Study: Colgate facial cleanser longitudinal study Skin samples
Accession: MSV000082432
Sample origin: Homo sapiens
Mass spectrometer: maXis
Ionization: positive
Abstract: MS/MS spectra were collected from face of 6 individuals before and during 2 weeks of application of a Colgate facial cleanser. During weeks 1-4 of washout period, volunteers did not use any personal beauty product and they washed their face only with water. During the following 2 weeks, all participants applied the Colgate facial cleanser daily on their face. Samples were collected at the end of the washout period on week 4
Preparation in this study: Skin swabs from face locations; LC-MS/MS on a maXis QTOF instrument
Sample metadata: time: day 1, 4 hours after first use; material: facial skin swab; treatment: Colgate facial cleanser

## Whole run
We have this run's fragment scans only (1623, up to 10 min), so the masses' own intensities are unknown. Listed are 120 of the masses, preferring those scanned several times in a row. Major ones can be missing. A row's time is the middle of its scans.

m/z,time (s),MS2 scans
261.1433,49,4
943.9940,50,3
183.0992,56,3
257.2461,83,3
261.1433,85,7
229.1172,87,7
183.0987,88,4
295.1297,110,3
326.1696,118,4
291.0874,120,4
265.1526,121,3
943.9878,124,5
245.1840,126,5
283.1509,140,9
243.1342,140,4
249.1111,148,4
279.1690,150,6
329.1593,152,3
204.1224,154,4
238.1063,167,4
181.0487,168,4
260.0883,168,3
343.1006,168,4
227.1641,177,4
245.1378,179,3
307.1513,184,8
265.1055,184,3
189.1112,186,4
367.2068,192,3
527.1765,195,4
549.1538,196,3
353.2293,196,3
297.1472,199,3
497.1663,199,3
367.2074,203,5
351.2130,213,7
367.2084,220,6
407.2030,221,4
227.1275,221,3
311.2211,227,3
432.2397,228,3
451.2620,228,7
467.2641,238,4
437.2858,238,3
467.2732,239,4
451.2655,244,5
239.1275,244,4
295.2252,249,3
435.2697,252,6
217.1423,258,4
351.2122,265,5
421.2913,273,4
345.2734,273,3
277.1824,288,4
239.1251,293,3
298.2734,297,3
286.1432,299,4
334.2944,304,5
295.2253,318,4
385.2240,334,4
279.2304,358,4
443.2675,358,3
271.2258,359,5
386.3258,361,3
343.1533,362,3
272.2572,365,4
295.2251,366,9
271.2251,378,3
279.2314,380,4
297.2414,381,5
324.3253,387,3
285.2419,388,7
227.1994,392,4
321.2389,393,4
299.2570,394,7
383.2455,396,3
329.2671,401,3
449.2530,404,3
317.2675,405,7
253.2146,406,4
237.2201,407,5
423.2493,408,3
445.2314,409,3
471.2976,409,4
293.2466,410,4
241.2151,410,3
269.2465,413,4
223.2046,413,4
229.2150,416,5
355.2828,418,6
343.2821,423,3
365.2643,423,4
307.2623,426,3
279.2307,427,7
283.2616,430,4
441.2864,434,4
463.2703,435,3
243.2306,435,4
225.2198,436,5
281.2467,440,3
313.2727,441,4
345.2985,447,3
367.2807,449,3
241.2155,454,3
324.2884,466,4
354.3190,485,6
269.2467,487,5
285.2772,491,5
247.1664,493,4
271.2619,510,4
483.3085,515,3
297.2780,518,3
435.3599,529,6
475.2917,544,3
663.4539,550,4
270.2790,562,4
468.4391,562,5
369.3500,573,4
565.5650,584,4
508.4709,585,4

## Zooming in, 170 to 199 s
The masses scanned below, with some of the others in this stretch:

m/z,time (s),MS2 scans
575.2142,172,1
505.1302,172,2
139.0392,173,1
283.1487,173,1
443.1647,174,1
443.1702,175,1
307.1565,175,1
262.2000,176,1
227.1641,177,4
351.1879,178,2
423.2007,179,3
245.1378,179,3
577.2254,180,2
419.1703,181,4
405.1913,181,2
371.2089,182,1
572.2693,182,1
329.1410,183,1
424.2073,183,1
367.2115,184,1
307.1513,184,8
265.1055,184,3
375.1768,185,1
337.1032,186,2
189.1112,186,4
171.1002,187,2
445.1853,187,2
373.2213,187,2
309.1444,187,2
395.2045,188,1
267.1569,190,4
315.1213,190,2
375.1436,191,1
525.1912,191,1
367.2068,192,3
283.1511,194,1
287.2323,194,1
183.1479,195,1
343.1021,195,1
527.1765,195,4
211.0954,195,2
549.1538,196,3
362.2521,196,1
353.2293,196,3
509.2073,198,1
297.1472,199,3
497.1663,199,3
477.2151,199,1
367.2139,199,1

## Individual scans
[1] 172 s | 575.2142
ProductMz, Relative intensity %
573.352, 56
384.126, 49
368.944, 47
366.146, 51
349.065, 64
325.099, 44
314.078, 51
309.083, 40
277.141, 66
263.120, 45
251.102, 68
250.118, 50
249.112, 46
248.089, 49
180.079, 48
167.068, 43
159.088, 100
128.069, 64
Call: Best ion formula, uncertain: C27H36NaO12+. A better scan would help confirm this. Estimated probability 0.71.
Fragment ions: m/z 167.068 C7H12NaO3+ | m/z 249.112 C14H17O4+ | m/z 251.102 C15H16NaO2+ | m/z 309.083 C11H17O10+

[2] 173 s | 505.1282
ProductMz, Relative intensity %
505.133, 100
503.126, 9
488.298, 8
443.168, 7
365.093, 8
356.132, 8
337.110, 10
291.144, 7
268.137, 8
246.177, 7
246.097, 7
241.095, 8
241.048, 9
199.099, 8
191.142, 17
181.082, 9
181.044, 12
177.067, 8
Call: Best ion formula, uncertain: C22H26NaO12+. A better scan would help confirm this.

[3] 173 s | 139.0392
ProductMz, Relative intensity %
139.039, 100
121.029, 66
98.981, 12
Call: C7H7O3+; most likely C7H6O3 as [M+H]+. No structure assigned. A better scan would help confirm this. Estimated probability 0.85.
Fragment ions: m/z 121.029 C7H5O2+ loss of H2O | m/z 139.039 C7H7O3+ (precursor)
Chance of each structure for C7H6O3 [M+H]+: Salicylic acid, O=C(O)c1ccccc1O (35%) | 6-hydroxy-5-oxocyclohexa-1,3-diene-1-carbaldehyde, O=CC1=CC=CC(=O)C1O (5%) | cyclohept-3-ene-1,2,5-trione, O=C1C=CC(=O)C(=O)CC1 (5%) | none of these (55%)

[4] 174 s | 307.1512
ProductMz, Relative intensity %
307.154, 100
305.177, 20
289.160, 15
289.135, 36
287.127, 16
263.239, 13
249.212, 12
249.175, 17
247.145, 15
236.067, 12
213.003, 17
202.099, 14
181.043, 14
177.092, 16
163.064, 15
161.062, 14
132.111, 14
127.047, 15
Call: Best ion formula, uncertain: C15H24NaO5+. A better scan would help confirm this.

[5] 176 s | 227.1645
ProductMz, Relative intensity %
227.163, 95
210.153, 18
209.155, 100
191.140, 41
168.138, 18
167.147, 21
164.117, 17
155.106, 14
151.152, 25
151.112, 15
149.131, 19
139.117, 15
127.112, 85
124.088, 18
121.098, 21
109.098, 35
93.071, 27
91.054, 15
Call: Best ion formula, uncertain: C13H23O3+.

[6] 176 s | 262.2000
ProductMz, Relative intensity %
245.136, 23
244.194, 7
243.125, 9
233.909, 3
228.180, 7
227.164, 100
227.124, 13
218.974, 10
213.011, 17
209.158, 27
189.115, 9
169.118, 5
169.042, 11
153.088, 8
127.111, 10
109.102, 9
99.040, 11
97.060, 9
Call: Composition C13H28NO4+; not identified further. A better scan would help confirm this.

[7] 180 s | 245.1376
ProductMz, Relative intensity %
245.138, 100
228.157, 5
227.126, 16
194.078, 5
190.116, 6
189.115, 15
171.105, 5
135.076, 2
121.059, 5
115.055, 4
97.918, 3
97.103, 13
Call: Best ion formula, uncertain: C12H21O5+. A better scan would help confirm this.

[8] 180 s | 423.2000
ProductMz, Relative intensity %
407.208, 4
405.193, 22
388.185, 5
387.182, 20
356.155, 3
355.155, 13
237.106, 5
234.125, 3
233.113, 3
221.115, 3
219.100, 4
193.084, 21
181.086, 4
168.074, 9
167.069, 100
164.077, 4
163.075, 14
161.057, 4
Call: Tentatively 5,5'-Dimethoxysecoisolariciresinol, COc1cc(CC(CO)C(CO)Cc2cc(OC)c(O)c(OC)c2)cc(OC)c1O (C22H30O8, [M+H]+). Estimated probability 0.57. Class: Dibenzylbutane lignans.
Fragment ions: m/z 163.075 C10H11O2+ | m/z 167.069 C9H11O3+ | m/z 355.155 C21H23O5+ | m/z 387.182 C22H27O6+ loss of 2 H2O | m/z 405.193 C22H29O7+ loss of H2O
Chance of each structure for C22H30O8 [M+H]+: 5,5'-Dimethoxysecoisolariciresinol, COc1cc(CC(CO)C(CO)Cc2cc(OC)c(O)c(OC)c2)cc(OC)c1O (57%) | none of these (43%)

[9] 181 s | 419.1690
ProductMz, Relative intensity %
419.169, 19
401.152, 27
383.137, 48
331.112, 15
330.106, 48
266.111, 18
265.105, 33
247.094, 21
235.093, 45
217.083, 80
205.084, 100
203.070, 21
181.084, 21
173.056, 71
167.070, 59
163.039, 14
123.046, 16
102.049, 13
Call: Composition C22H27O8+; not identified further. Much of the strong signal is not assigned to this ion.

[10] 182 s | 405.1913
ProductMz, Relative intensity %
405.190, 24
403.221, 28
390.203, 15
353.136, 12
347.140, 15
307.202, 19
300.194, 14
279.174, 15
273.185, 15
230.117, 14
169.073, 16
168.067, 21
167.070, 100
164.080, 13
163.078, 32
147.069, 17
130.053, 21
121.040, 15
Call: Comes out with scan 8, and the two masses fit one molecule, C22H30O8, as [M+H]+ there and [M+H-H2O]+ here. That would make the ion C22H29O7+.

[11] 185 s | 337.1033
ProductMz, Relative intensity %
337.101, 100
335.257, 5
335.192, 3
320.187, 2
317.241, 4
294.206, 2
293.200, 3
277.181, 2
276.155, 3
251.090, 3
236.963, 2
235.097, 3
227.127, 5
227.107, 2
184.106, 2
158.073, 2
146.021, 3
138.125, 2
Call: Best ion formula, uncertain: C18H18NaO5+. Another ion of the same compound would help confirm this.

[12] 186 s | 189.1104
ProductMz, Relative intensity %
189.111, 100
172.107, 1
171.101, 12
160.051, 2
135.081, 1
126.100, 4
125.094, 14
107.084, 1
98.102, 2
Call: Tentatively Azelaic acid, O=C(O)CCCCCCCC(=O)O (C9H16O4, [M+H]+).

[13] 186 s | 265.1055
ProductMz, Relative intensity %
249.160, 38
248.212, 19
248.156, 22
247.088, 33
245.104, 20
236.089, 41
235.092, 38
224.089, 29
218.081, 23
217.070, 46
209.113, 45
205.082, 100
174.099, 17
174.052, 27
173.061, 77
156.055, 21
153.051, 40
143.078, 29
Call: Composition C14H17O5+; not identified further. A better scan would help confirm this.

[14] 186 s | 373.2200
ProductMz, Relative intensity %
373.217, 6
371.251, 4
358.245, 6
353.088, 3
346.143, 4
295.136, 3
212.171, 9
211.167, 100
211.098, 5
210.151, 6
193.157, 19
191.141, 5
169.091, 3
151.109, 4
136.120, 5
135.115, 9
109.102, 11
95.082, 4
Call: C19H33O7+; most likely C19H32O7 as [M+H]+. No structure assigned. A better scan would help confirm this. Estimated probability 0.78.
Fragment ions: m/z 109.102 C8H13+ | m/z 211.098 C11H15O4+ | m/z 211.167 C13H23O2+ | m/z 373.217 C19H33O7+ (precursor)

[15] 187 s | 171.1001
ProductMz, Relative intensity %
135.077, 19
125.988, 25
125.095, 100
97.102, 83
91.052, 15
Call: Appears at about the same time as scan 12, and together they fit one molecule, C9H16O4, as [M+H]+ there and [M+H-H2O]+ here. That would make the ion C9H15O3+.
Fragment ions: m/z 97.102 C7H13+ loss of C2H2O3 | m/z 125.095 C8H13O+ loss of CH2O2
Chance of each structure for C9H14O3 [M+H]+: 3,3,4,4-tetramethyloxane-2,6-dione, CC1(C)CC(=O)OC(=O)C1(C)C (6%) | 3,3,4,5-tetramethyloxane-2,6-dione, CC1C(=O)OC(=O)C(C)(C)C1C (4%) | 3,3,5,5-tetramethyloxane-2,6-dione, CC1(C)CC(C)(C)C(=O)OC1=O (4%) | none of these (86%)

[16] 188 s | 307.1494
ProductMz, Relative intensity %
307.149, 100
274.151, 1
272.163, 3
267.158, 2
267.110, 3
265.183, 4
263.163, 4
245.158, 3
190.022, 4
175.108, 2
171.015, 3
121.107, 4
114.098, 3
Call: Best ion formula, uncertain: C15H24NaO5+. A better scan would help confirm this.

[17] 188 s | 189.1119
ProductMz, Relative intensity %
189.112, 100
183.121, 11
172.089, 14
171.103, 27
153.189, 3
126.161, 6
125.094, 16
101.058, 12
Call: Composition C9H17O4+; not identified further. A better scan would help confirm this.

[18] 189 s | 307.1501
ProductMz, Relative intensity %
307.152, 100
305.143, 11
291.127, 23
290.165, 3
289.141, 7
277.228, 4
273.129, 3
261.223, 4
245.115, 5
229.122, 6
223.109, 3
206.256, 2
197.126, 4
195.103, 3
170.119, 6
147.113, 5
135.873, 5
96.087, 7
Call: Best ion formula, uncertain: C15H24NaO5+. A better scan would help confirm this.

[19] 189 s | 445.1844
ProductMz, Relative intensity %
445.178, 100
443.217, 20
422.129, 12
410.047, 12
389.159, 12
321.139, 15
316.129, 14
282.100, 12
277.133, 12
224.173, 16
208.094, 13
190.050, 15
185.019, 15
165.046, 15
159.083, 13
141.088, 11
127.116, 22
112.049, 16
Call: Low-mass fragments fit 112.049 C4H6N3O+. No confident formula. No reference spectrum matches.

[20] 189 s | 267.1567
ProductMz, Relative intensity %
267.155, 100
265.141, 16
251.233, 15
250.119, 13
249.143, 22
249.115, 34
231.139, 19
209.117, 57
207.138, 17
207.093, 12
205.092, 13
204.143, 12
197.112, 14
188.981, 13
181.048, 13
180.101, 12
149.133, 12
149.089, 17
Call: No confident formula. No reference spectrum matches.

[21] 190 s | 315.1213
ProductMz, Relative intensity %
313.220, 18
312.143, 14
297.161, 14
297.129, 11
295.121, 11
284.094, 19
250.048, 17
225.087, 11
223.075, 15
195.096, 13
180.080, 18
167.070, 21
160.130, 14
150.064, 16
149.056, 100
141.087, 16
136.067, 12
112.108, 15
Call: Composition C18H19O5+; not identified further. A better scan would help confirm this. Much of the strong signal is not assigned to this ion.

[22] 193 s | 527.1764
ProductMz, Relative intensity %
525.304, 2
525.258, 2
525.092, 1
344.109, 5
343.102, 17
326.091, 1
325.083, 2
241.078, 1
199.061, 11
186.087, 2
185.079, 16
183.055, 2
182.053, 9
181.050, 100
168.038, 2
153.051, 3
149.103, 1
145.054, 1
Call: C24H31O13+; most likely C24H30O13 as [M+H]+. No structure assigned. A better scan would help confirm this. Estimated probability 0.77.
Fragment ions: m/z 181.050 C9H9O4+ | m/z 199.061 C9H11O5+ | m/z 343.102 C15H19O9+
Chance of each structure for C24H30O13 [M+H]+: COc1cc(C(=O)OCC2OC(Oc3cc(OC)c(OC)c(OC)c3)C(O)C(O)C2O)cc(OC)c1O (17%) | COc1cc(OC)c(OC2OC(COC(=O)c3cc(OC)c(O)c(OC)c3)C(O)C(O)C2O)c(OC)c1 (in silico) (3%) | none of these (80%)

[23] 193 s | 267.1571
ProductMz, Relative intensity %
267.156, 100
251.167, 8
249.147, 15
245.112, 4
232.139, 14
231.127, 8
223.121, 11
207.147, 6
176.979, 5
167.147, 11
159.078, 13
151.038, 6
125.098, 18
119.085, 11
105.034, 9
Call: Best ion formula, uncertain: C15H23O4+. A better scan would help confirm this.

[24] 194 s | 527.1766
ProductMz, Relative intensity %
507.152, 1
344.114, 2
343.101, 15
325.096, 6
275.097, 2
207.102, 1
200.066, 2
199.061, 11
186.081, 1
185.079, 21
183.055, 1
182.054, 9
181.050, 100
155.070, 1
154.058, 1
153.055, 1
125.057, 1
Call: Tentatively COc1cc(C(=O)OCC2OC(Oc3cc(OC)c(OC)c(OC)c3)C(O)C(O)C2O)cc(OC)c1O or a related isomer (C24H30O13, [M+H]+). Estimated probability 0.53. Class: Tannins.
Fragment ions: m/z 181.050 C9H9O4+ | m/z 199.061 C9H11O5+ | m/z 343.101 C15H19O9+
Chance of each structure for C24H30O13 [M+H]+: COc1cc(C(=O)OCC2OC(Oc3cc(OC)c(OC)c(OC)c3)C(O)C(O)C2O)cc(OC)c1O (12%) | COc1cc(OC)c(OC2OC(COC(=O)c3cc(OC)c(O)c(OC)c3)C(O)C(O)C2O)c(OC)c1 (in silico) (4%) | none of these (84%)

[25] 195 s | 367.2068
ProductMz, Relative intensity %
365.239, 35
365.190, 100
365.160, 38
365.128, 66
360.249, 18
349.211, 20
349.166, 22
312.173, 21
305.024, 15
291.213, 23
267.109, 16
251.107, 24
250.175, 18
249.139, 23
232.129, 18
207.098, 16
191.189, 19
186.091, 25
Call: Best ion formula, uncertain: C18H32NaO6+. A better scan would help confirm this.

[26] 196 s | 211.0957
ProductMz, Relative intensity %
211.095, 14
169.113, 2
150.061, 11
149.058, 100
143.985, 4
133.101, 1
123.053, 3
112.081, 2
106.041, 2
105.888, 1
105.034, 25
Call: Composition C11H15O4+; not identified further. A better scan would help confirm this. Much of the strong signal is not assigned to this ion.

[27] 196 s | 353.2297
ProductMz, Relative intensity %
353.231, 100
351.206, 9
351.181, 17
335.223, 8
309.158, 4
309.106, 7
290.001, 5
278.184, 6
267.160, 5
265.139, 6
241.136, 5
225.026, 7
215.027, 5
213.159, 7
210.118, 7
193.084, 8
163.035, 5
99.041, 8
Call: Best ion formula, uncertain: C20H33O5+. A better scan would help confirm this.

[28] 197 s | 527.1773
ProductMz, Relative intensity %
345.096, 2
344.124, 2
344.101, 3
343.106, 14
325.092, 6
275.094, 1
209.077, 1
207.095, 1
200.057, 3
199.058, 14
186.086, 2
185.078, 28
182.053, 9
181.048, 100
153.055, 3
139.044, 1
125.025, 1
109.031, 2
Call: C24H31O13+; most likely C24H30O13 as [M+H]+. No structure assigned. A better scan would help confirm this. Estimated probability 0.77.
Fragment ions: m/z 181.048 C9H9O4+ | m/z 325.092 C15H17O8+
Chance of each structure for C24H30O13 [M+H]+: COc1cc(C(=O)OCC2OC(Oc3cc(OC)c(OC)c(OC)c3)C(O)C(O)C2O)cc(OC)c1O (16%) | none of these (84%)

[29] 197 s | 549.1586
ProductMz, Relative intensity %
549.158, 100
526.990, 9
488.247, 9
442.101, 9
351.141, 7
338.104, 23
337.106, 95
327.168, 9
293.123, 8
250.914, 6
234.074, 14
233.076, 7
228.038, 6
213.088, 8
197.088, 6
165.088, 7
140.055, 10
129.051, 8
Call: Best ion formula, uncertain: C24H30NaO13+. A better scan would help confirm this. Estimated probability 0.79.
Fragment ions: m/z 129.051 C4H10NaO3+ | m/z 165.088 C8H14NaO2+ | m/z 213.088 C12H14NaO2+ | m/z 293.123 C12H21O8+ | m/z 337.106 C18H18NaO5+ | m/z 549.158 C24H30NaO13+ (precursor)

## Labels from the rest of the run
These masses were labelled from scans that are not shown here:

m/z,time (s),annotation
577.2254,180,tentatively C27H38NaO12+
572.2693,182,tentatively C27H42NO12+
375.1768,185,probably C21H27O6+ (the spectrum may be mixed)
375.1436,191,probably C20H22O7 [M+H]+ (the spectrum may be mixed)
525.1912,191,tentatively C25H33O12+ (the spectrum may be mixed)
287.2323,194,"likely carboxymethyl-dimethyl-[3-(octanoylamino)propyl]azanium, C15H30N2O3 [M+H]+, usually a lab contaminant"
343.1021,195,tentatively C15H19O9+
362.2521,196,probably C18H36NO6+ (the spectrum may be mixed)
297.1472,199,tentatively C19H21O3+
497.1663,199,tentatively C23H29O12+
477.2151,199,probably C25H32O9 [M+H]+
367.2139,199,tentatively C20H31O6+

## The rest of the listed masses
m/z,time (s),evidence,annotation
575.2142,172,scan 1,tentatively C27H36NaO12+
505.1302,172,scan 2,tentatively C22H26NaO12+
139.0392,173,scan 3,probably C7H6O3 [M+H]+
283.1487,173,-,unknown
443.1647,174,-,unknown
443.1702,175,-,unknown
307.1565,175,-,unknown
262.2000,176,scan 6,probably C13H28NO4+
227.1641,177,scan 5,tentatively C13H23O3+
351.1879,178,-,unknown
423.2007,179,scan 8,"tentatively 5,5'-Dimethoxysecoisolariciresinol, C22H30O8 [M+H]+"
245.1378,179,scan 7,tentatively C12H21O5+
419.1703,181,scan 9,probably C22H27O8+ (the spectrum may be mixed)
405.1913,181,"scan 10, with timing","probably [M+H-H2O]+ of the molecule that gives 423.2007 (tentatively 5,5'-Dimethoxysecoisolariciresinol)"
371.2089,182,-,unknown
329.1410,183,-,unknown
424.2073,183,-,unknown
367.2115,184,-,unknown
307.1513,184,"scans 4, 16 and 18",tentatively C15H24NaO5+
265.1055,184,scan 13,probably C14H17O5+
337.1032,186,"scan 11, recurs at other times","tentatively C18H18NaO5+ (perhaps background, or a peak's tail)"
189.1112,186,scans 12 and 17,"tentatively Azelaic acid, C9H16O4 [M+H]+"
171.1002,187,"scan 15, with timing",probably [M+H-H2O]+ of the molecule that gives 189.1112 (tentatively Azelaic acid)
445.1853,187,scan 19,unknown
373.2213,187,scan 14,probably C19H32O7 [M+H]+
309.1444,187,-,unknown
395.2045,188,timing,probably [M+Na]+ of the molecule that gives 373.2213 (C19H32O7)
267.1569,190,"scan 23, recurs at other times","tentatively C15H23O4+ (perhaps background, or a peak's tail)"
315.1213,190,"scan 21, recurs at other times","probably C18H19O5+ (the spectrum may be mixed) (perhaps background, or a peak's tail)"
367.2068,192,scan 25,tentatively C18H32NaO6+
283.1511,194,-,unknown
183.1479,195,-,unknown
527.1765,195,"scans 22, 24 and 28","tentatively COc1cc(C(=O)OCC2OC(Oc3cc(OC)c(OC)c(OC)c3)C(O)C(O)C2O)cc(OC)c1O or an isomer, C24H30O13 [M+H]+"
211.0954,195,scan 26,probably C11H15O4+ (the spectrum may be mixed)
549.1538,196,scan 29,tentatively C24H30NaO13+
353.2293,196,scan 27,tentatively C20H33O5+
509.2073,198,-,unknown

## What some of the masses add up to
- At 179 s, 2 masses probably come from one molecule, tentatively 5,5'-Dimethoxysecoisolariciresinol (C22H30O8): 423.2007 [M+H]+ and 405.1913 [M+H-H2O]+.
- At 186 s, 2 masses probably come from one molecule, tentatively Azelaic acid (C9H16O4): 189.1112 [M+H]+ and 171.1002 [M+H-H2O]+.
- At 187 s, 2 masses probably come from one molecule, C19H32O7: 373.2213 [M+H]+ and 395.2045 [M+Na]+.